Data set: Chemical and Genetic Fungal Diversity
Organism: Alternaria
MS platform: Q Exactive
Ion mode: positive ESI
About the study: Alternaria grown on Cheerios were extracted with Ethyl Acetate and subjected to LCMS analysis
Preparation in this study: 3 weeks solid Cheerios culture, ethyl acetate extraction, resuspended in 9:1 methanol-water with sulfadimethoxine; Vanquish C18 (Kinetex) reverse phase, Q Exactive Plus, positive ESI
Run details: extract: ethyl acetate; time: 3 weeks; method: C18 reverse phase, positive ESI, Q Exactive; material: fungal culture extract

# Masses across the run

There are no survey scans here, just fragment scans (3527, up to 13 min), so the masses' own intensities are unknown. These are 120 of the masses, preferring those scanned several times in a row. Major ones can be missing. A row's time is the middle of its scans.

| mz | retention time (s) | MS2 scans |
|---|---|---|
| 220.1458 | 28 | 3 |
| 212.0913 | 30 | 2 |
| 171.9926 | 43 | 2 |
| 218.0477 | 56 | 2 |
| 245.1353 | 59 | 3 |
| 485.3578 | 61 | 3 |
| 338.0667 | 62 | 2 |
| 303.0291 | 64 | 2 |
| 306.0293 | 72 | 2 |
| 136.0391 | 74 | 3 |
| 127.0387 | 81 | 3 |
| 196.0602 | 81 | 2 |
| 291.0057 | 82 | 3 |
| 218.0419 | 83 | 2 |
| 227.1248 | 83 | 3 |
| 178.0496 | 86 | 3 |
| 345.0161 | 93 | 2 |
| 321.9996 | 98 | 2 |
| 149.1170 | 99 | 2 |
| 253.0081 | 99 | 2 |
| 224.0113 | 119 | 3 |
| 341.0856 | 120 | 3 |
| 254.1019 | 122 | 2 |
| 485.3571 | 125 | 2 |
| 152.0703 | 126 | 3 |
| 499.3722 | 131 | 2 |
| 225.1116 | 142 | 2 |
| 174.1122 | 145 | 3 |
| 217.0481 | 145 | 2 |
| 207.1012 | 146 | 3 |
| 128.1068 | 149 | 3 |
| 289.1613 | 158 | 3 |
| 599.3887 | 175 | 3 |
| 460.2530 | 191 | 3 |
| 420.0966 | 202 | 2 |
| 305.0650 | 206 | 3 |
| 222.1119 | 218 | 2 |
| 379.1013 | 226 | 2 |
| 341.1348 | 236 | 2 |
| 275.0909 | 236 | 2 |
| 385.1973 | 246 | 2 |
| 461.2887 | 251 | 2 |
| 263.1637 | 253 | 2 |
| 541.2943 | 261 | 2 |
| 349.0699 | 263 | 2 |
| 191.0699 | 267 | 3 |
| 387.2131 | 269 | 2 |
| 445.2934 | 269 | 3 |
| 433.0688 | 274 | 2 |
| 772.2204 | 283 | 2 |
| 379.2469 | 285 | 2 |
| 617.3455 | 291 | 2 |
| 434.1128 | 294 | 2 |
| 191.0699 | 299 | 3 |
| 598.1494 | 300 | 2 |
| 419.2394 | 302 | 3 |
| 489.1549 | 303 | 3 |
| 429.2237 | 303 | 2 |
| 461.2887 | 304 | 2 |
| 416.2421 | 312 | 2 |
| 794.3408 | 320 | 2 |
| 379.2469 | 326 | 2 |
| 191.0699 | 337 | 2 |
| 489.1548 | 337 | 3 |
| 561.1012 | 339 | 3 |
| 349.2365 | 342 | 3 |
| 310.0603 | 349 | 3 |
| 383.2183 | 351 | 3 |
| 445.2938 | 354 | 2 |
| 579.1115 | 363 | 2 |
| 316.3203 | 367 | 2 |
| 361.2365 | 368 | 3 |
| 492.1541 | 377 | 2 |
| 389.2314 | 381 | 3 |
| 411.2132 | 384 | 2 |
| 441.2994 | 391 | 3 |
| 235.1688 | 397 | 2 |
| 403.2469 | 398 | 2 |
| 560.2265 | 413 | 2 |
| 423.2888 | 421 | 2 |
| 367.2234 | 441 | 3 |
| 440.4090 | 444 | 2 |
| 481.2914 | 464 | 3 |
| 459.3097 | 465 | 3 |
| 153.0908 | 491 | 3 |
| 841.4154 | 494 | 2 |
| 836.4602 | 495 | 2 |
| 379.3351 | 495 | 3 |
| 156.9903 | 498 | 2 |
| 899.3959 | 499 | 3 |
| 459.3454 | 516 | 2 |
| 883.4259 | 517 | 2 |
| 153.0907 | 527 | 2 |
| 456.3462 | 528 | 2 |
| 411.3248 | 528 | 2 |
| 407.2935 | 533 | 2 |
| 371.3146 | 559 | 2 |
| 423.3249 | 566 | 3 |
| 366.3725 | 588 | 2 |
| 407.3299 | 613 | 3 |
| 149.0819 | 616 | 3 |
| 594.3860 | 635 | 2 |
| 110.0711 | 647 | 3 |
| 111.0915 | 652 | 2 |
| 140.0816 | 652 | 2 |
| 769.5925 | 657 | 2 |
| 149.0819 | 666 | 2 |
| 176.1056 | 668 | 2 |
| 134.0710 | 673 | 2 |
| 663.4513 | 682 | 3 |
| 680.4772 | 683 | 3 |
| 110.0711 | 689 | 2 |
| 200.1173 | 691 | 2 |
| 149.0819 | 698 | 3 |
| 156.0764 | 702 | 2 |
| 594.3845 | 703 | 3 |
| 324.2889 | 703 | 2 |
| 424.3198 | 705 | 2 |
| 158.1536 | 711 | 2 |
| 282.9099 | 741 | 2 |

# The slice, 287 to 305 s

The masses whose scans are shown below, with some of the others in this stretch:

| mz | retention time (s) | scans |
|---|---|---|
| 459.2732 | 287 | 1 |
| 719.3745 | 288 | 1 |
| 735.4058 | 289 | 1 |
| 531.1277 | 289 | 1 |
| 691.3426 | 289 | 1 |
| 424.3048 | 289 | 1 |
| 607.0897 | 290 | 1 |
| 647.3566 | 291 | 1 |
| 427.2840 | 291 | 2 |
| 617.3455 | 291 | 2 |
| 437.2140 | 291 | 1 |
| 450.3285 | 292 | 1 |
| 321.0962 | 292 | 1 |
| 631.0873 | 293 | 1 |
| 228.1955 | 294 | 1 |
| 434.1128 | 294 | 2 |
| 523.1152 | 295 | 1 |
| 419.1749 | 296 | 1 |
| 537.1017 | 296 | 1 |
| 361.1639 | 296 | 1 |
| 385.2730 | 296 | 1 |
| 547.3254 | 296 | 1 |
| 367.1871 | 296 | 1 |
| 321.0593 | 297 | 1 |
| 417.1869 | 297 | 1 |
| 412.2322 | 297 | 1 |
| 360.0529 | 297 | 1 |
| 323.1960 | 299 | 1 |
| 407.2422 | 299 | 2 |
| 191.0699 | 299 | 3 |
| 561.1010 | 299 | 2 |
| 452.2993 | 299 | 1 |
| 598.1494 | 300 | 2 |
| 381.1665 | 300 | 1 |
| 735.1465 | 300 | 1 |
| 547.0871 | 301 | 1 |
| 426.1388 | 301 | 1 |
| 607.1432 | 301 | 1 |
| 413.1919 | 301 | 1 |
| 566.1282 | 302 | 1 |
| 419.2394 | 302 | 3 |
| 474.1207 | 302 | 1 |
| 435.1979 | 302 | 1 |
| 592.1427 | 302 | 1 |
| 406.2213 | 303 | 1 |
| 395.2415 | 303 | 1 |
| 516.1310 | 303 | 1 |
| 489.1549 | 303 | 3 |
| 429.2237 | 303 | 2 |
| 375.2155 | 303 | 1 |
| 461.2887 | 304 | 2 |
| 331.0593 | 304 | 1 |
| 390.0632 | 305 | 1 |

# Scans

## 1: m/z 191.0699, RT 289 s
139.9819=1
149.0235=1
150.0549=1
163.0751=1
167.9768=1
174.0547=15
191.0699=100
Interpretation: Composition C11H11O3+; not identified further. A better scan would help confirm this.

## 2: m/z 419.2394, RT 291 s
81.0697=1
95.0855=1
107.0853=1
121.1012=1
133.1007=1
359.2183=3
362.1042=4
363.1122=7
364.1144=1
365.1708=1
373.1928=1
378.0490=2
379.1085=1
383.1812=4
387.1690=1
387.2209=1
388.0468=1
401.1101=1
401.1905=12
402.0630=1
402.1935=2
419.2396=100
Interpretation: Composition C22H36NaO6+; not identified further. A better scan would help confirm this.

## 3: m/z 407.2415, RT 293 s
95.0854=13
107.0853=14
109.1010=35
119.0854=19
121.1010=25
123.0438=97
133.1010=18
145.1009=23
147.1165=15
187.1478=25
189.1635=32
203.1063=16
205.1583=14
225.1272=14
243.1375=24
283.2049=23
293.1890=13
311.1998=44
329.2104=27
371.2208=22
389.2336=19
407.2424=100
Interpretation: Ion C23H35O6+, likely [M+H]+ of C23H34O6; structure open.
Peaks:
  407.2424 C23H35O6+ (precursor)
  371.2208 C23H31O4+ (2 H2O lost)
  329.2104 C21H29O3+ (C2H6O3 lost)
  311.1998 C21H27O2+
  293.1890 C21H25O+
  283.2049 C20H27O+ (C3H8O5 lost)
  243.1375 C16H19O2+ (C7H16O4 lost)
  205.1583 C14H21O+
  203.1063 C13H15O2+
  189.1635 C14H21+
  187.1478 C14H19+
  147.1165 C11H15+
  145.1009 C11H13+
  133.1010 C10H13+
  123.0438 C7H7O2+
  121.1010 C9H13+
  119.0854 C9H11+
  109.1010 C8H13+
  107.0853 C8H11+
  95.0854 C7H11+

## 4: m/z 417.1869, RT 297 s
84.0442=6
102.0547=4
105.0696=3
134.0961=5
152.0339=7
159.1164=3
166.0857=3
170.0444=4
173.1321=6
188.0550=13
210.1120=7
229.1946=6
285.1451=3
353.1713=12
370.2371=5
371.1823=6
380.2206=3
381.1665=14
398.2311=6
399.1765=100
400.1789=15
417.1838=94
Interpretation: Mass differences fit H2O to 399.1765, 2 H2O to 381.1665, CH2O2 + H2O to 353.1713. By mass alone: 173.1321 C13H17+, 84.0442 C4H6NO+. Formula candidates: C19H33N2O4S2+, score 0.21.

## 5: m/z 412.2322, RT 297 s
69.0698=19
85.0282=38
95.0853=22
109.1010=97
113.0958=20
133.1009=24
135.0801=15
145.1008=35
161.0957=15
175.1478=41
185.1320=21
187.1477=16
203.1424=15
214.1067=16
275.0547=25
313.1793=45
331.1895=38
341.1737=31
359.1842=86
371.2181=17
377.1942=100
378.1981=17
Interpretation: Ion C21H34NO7+, likely [M+NH4]+ of C21H30O7; structure open.
Peaks:
  377.1942 C21H29O6+ (H2O + NH3 lost)
  359.1842 C21H27O5+ (2 H2O + NH3 lost)
  341.1737 C21H25O4+
  331.1895 C20H27O4+
  313.1793 C20H25O3+
  214.1067 C10H16NO4+ (C11H18O3 lost)
  203.1424 C14H19O+
  187.1477 C14H19+
  185.1320 C14H17+
  175.1478 C13H19+
  161.0957 C11H13O+
  145.1008 C11H13+
  135.0801 C9H11O+
  133.1009 C10H13+
  113.0958 C7H13O+
  109.1010 C8H13+
  95.0853 C7H11+
  85.0282 C4H5O2+
  69.0698 C5H9+

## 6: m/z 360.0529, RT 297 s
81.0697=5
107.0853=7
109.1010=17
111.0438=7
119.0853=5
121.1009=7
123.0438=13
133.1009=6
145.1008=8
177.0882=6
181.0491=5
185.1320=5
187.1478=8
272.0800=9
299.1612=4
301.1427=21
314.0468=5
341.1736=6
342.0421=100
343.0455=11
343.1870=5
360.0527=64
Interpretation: Tentative composition C17H14NO6S+.
Peaks:
  360.0527 C17H14NO6S+ (precursor)
  342.0421 C17H12NO5S+ (H2O lost)
  314.0468 C16H12NO4S+ (CH2O2 lost)
  181.0491 C9H9O4+ (C8H5NO2S lost)
  123.0438 C7H7O2+
  111.0438 C6H7O2+

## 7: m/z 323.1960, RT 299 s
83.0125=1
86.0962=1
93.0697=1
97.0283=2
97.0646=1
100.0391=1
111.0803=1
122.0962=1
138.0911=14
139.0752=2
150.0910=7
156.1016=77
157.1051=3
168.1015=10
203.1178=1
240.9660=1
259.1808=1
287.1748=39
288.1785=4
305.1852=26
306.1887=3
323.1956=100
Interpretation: Tentative composition C17H27N2O4+.
Peaks:
  323.1956 C17H27N2O4+ (precursor)
  305.1852 C17H25N2O3+ (H2O lost)
  287.1748 C17H23N2O2+ (2 H2O lost)
  168.1015 C9H14NO2+ (C8H13NO2 lost)
  156.1016 C8H14NO2+ (C9H13NO2 lost)
  150.0910 C9H12NO+ (C8H15NO3 lost)
  138.0911 C8H12NO+ (C9H15NO3 lost)

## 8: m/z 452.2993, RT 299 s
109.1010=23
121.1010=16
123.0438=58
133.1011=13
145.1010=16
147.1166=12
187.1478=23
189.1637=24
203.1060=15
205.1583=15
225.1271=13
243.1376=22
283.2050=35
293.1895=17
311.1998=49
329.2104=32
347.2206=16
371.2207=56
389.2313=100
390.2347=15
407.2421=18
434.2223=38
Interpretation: Ion C25H42NO6+, likely [M+NH4]+ of C25H38O6; structure open. Class: Prenol lipids.
Peaks:
  407.2421 C23H35O6+ (C2H7N lost)
  389.2313 C23H33O5+
  371.2207 C23H31O4+
  347.2206 C21H31O4+ (C4H11NO2 lost)
  243.1376 C16H19O2+
  225.1271 C16H17O+
  205.1583 C14H21O+
  203.1060 C13H15O2+
  189.1637 C14H21+
  187.1478 C14H19+
  147.1166 C11H15+
  145.1010 C11H13+
  133.1011 C10H13+
  123.0438 C7H7O2+
  121.1010 C9H13+
  109.1010 C8H13+

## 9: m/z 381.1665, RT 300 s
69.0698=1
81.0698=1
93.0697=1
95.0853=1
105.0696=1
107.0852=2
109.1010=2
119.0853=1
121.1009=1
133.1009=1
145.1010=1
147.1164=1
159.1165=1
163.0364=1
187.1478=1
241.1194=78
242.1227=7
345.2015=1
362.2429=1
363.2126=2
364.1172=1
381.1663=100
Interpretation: Ion C21H26NaO5+, likely [M+Na]+ of C21H26O5; structure open.
Peaks:
  381.1663 C21H26NaO5+ (precursor)
  241.1194 C14H18NaO2+ (C7H8O3 lost)

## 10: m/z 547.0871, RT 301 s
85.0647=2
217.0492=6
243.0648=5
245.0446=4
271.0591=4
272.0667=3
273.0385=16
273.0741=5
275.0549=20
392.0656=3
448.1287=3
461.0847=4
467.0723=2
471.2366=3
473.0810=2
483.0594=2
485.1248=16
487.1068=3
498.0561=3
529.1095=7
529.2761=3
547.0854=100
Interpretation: Ion C28H19O12+, likely [M+H]+ of C28H18O12; structure open.
Structure candidates for C28H18O12 [M+H]+, most likely first:
  Verrulactone B, COc1cc(O)c2c(=O)oc3c(-c4c(O)c(O)cc5oc(=O)c6c(O)cc(OC)cc6c45)c(O)c(O)cc3c2c1 (0.14)
  Ustilaginoidin C, O=c1cc(CO)oc2cc3c(-c4c(O)cc(O)c5c(O)c6c(=O)cc(CO)oc6cc45)c(O)cc(O)c3c(O)c12 (0.05)
  not listed (0.81)
Peaks:
  547.0854 C28H19O12+ (precursor)
  498.0561 C27H14O10+•
  461.0847 C25H17O9+ (C3H2O3 lost)
  275.0549 C14H11O6+
  273.0385 C14H9O6+
  272.0667 C15H12O5+•
  271.0591 C15H11O5+
  245.0446 C13H9O5+
  243.0648 C14H11O4+
  217.0492 C12H9O4+

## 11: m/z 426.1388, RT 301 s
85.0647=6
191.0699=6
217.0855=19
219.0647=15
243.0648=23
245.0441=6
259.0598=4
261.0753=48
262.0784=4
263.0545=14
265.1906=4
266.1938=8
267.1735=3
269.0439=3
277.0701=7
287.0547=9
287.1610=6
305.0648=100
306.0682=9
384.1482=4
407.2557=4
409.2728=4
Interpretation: Tentative composition C19H24NO10+.
Peaks:
  305.0648 C15H13O7+ (C4H11NO3 lost)
  277.0701 C14H13O6+ (C5H11NO4 lost)
  263.0545 C13H11O6+ (C6H13NO4 lost)
  261.0753 C14H13O5+ (C5H11NO5 lost)
  245.0441 C13H9O5+ (C6H15NO5 lost)
  243.0648 C14H11O4+ (C5H13NO6 lost)
  219.0647 C12H11O4+
  217.0855 C13H13O3+
  191.0699 C11H11O3+
  85.0647 C5H9O+

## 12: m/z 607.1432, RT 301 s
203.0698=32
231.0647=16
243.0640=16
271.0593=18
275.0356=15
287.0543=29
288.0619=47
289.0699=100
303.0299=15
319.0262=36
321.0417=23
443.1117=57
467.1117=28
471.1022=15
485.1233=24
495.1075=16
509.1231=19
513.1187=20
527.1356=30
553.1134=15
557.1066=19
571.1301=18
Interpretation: Tentative composition C31H27O13+. A better scan would help confirm this.
Peaks:
  557.1066 C30H21O11+
  553.1134 C31H21O10+ (3 H2O lost)
  513.1187 C29H21O9+ (C2H6O4 lost)
  509.1231 C30H21O8+
  495.1075 C29H19O8+
  485.1233 C28H21O8+ (C3H6O5 lost)
  467.1117 C28H19O7+ (C3H8O6 lost)
  443.1117 C26H19O7+ (C5H8O6 lost)
  289.0699 C15H13O6+
  288.0619 C15H12O6+•
  287.0543 C15H11O6+
  271.0593 C15H11O5+
  243.0640 C14H11O4+
  231.0647 C13H11O4+
  203.0698 C12H11O3+

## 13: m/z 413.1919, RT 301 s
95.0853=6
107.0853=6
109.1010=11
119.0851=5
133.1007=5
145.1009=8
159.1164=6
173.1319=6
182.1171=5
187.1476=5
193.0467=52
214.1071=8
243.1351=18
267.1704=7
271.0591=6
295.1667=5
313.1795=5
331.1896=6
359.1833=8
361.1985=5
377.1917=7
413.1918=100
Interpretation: Ion C22H30NaO6+, likely [M+Na]+ of C22H30O6; structure open.
Peaks:
  413.1918 C22H30NaO6+ (precursor)
  359.1833 C19H28NaO5+ (C3H2O lost)
  331.1896 C20H27O4+ (C2H3NaO2 lost)
  313.1795 C20H25O3+ (C2H5NaO3 lost)
  295.1667 C18H24NaO2+ (C4H6O4 lost)
  267.1704 C17H24NaO+ (C5H6O5 lost)
  243.1351 C14H20NaO2+ (C8H10O4 lost)
  193.0467 C8H10NaO4+
  187.1476 C14H19+
  173.1319 C13H17+
  159.1164 C12H15+
  145.1009 C11H13+
  133.1007 C10H13+
  119.0851 C9H11+
  109.1010 C8H13+
  107.0853 C8H11+
  95.0853 C7H11+

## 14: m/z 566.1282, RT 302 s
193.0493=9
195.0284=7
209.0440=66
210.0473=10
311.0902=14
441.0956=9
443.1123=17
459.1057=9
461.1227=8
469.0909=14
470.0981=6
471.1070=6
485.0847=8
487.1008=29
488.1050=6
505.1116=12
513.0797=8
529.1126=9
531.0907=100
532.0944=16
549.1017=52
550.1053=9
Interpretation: Best formula C28H20O12 as [M+NH4]+; not identified further.
Peaks:
  549.1017 C28H21O12+ (NH3 lost)
  531.0907 C28H19O11+ (H2O + NH3 lost)
  513.0797 C28H17O10+ (2 H2O + NH3 lost)
  505.1116 C27H21O10+ (CH3NO2 lost)
  487.1008 C27H19O9+ (CH5NO3 lost)
  485.0847 C27H17O9+
  471.1070 C27H19O8+ (CH5NO4 lost)
  469.0909 C27H17O8+
  461.1227 C26H21O8+ (C2H3NO4 lost)
  459.1057 C26H19O8+ (C2H5NO4 lost)
  443.1123 C26H19O7+ (C2H5NO5 lost)
  441.0956 C26H17O7+ (C2H7NO5 lost)
  311.0902 C18H15O5+
  209.0440 C10H9O5+
  195.0284 C9H7O5+
  193.0493 C10H9O4+

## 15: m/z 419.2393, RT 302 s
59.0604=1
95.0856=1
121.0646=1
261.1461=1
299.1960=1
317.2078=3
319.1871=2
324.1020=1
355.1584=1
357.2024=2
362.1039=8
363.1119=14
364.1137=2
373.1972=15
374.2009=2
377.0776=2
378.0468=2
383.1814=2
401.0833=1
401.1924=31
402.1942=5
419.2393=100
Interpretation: Ion C22H36NaO6+, likely [M+Na]+ of C22H36O6; structure open.

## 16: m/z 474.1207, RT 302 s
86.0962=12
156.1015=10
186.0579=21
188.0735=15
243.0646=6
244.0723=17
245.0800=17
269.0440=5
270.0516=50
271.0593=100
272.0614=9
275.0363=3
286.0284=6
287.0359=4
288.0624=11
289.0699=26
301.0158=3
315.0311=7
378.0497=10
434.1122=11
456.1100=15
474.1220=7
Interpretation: Mass differences fit H2O to 456.1100. Formula candidates: C23H24NO8S+, score 0.54. If C23H24NO8S+: fragments: 456.1100 C23H22NO7S+, 315.0311 C16H11O5S+, 289.0699 C15H13O6+, 287.0359 C15H11O4S+, 271.0593 C15H11O5+, 269.0440 C15H9O5+, 245.0800 C14H13O4+, 243.0646 C14H11O4+, 188.0735 C8H14NO2S+, 186.0579 C8H12NO2S+, 156.1015 C8H14NO2+, 86.0962 C5H12N+.

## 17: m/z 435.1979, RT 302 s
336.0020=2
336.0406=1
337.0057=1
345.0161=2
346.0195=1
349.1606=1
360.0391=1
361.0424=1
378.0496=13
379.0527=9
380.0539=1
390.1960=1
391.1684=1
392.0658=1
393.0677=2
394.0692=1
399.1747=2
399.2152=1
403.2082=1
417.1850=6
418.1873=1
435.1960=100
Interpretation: Composition C21H32NaO8+; not identified further. A better scan would help confirm this.

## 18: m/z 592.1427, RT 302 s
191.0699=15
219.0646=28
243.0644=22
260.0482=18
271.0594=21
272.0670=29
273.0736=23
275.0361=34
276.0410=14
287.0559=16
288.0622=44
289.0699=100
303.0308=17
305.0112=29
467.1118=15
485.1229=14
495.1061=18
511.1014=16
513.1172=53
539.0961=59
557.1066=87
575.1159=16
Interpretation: Composition C30H26NO12+; not identified further.
Peaks:
  575.1159 C30H23O12+ (NH3 lost)
  557.1066 C30H21O11+ (H2O + NH3 lost)
  539.0961 C30H19O10+ (2 H2O + NH3 lost)
  513.1172 C29H21O9+ (CH5NO3 lost)
  511.1014 C29H19O9+
  495.1061 C29H19O8+
  485.1229 C28H21O8+ (C2H5NO4 lost)
  467.1118 C28H19O7+ (C2H7NO5 lost)
  289.0699 C15H13O6+
  288.0622 C15H12O6+•
  272.0670 C15H12O5+•
  271.0594 C15H11O5+
  243.0644 C14H11O4+
  219.0646 C12H11O4+
  191.0699 C11H11O3+

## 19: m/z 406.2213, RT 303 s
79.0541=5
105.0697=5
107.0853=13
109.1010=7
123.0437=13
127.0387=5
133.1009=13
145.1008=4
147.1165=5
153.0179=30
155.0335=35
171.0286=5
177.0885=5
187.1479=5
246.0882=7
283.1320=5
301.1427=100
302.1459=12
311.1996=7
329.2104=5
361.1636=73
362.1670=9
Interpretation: Tentative composition C22H32NO6+. A better scan would help confirm this.
Peaks:
  361.1636 C20H25O6+ (C2H7N lost)
  329.2104 C21H29O3+ (CH3NO3 lost)
  311.1996 C21H27O2+ (CH5NO4 lost)
  301.1427 C18H21O4+ (C4H11NO2 lost)
  187.1479 C14H19+
  171.0286 C7H7O5+
  155.0335 C7H7O4+
  153.0179 C7H5O4+
  147.1165 C11H15+
  145.1008 C11H13+
  133.1009 C10H13+
  127.0387 C6H7O3+
  123.0437 C7H7O2+
  109.1010 C8H13+
  107.0853 C8H11+
  105.0697 C8H9+
  79.0541 C6H7+

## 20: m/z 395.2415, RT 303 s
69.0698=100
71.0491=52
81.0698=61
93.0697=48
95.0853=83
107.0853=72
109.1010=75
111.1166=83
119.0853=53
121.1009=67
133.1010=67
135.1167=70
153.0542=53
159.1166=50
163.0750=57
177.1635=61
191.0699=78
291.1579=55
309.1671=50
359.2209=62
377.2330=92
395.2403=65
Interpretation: Tentative composition C22H35O6+.
Peaks:
  395.2403 C22H35O6+ (precursor)
  359.2209 C22H31O4+ (2 H2O lost)
  291.1579 C17H23O4+ (C5H12O2 lost)
  191.0699 C11H11O3+
  177.1635 C13H21+
  163.0750 C10H11O2+
  159.1166 C12H15+
  153.0542 C8H9O3+
  135.1167 C10H15+
  133.1010 C10H13+
  121.1009 C9H13+
  119.0853 C9H11+
  111.1166 C8H15+
  109.1010 C8H13+
  107.0853 C8H11+
  95.0853 C7H11+
  93.0697 C7H9+
  81.0698 C6H9+
  71.0491 C4H7O+
  69.0698 C5H9+

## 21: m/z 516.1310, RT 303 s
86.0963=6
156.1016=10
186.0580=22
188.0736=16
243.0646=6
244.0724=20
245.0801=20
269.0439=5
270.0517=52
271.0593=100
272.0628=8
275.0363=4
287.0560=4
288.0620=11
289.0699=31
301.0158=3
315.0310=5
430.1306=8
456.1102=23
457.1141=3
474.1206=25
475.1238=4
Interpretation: Mass differences fit C2H2O to 474.1206, C2H4O2 to 456.1102. Formula candidates: C25H26NO9S+, score 0.52. If C25H26NO9S+: assigned ions: 474.1206 C23H24NO8S+, 456.1102 C23H22NO7S+, 430.1306 C22H24NO6S+, 315.0310 C16H11O5S+, 289.0699 C15H13O6+, 271.0593 C15H11O5+, 269.0439 C15H9O5+, 245.0801 C14H13O4+, 243.0646 C14H11O4+, 188.0736 C8H14NO2S+, 186.0580 C8H12NO2S+, 156.1016 C8H14NO2+, 86.0963 C5H12N+.

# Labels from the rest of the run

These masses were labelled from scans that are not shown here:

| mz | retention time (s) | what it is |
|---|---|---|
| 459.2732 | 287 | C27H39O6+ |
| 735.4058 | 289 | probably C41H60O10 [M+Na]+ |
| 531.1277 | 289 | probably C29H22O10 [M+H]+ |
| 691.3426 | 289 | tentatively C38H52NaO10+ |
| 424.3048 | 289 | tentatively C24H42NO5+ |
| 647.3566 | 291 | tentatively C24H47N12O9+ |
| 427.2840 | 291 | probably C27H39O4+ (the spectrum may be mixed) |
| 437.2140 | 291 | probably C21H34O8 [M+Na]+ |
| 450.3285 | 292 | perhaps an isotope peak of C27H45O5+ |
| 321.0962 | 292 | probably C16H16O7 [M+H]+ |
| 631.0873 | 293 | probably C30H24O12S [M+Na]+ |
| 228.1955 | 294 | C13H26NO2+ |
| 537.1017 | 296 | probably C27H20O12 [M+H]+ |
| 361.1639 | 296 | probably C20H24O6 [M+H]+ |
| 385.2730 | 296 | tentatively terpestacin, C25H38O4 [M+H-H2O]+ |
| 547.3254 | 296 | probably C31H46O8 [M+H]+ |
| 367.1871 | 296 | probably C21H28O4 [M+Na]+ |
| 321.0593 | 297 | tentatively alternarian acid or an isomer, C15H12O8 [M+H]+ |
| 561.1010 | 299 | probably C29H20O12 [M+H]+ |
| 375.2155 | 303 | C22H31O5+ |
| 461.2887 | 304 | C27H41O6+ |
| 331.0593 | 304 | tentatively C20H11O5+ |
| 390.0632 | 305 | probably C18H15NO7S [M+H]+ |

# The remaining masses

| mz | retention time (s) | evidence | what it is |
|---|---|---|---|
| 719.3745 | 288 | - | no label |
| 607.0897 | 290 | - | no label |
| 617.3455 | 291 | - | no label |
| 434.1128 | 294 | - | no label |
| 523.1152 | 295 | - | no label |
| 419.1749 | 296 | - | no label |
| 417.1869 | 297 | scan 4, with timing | probably [M+Na]+ of the molecule that gives 412.2322 (C21H30O7) |
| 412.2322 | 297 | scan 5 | probably C21H30O7 [M+NH4]+ |
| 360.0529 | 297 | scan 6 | tentatively C17H14NO6S+ |
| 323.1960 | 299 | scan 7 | tentatively C17H27N2O4+ |
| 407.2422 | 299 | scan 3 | probably C23H34O6 [M+H]+ |
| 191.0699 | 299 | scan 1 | probably C11H11O3+ |
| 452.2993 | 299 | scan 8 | probably C25H38O6 [M+NH4]+ |
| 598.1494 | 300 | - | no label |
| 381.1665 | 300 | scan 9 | probably C21H26O5 [M+Na]+ |
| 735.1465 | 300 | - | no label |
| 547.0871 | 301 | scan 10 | probably C28H18O12 [M+H]+ |
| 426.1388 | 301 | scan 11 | tentatively C19H24NO10+ |
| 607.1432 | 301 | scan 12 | tentatively C31H27O13+ |
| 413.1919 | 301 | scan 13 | probably C22H30O6 [M+Na]+ |
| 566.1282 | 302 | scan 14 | probably C28H20O12 [M+NH4]+ |
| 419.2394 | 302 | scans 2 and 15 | probably C22H36O6 [M+Na]+ |
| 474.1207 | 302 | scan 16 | no label |
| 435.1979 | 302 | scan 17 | probably C21H32NaO8+ |
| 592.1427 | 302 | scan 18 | C30H26NO12+ |
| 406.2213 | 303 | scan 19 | tentatively C22H32NO6+ |
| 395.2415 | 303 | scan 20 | tentatively C22H35O6+ |
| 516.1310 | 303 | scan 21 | no label |
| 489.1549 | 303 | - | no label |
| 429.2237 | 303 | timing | probably [M+Na]+ of the molecule that gives 407.2422 (C23H34O6) |

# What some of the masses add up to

- At 297 s, 2 masses probably come from one molecule, C21H30O7: 412.2322 [M+NH4]+ and 417.1869 [M+Na]+.
- At 299 s, 2 masses probably come from one molecule, C23H34O6: 407.2422 [M+H]+ and 429.2237 [M+Na]+.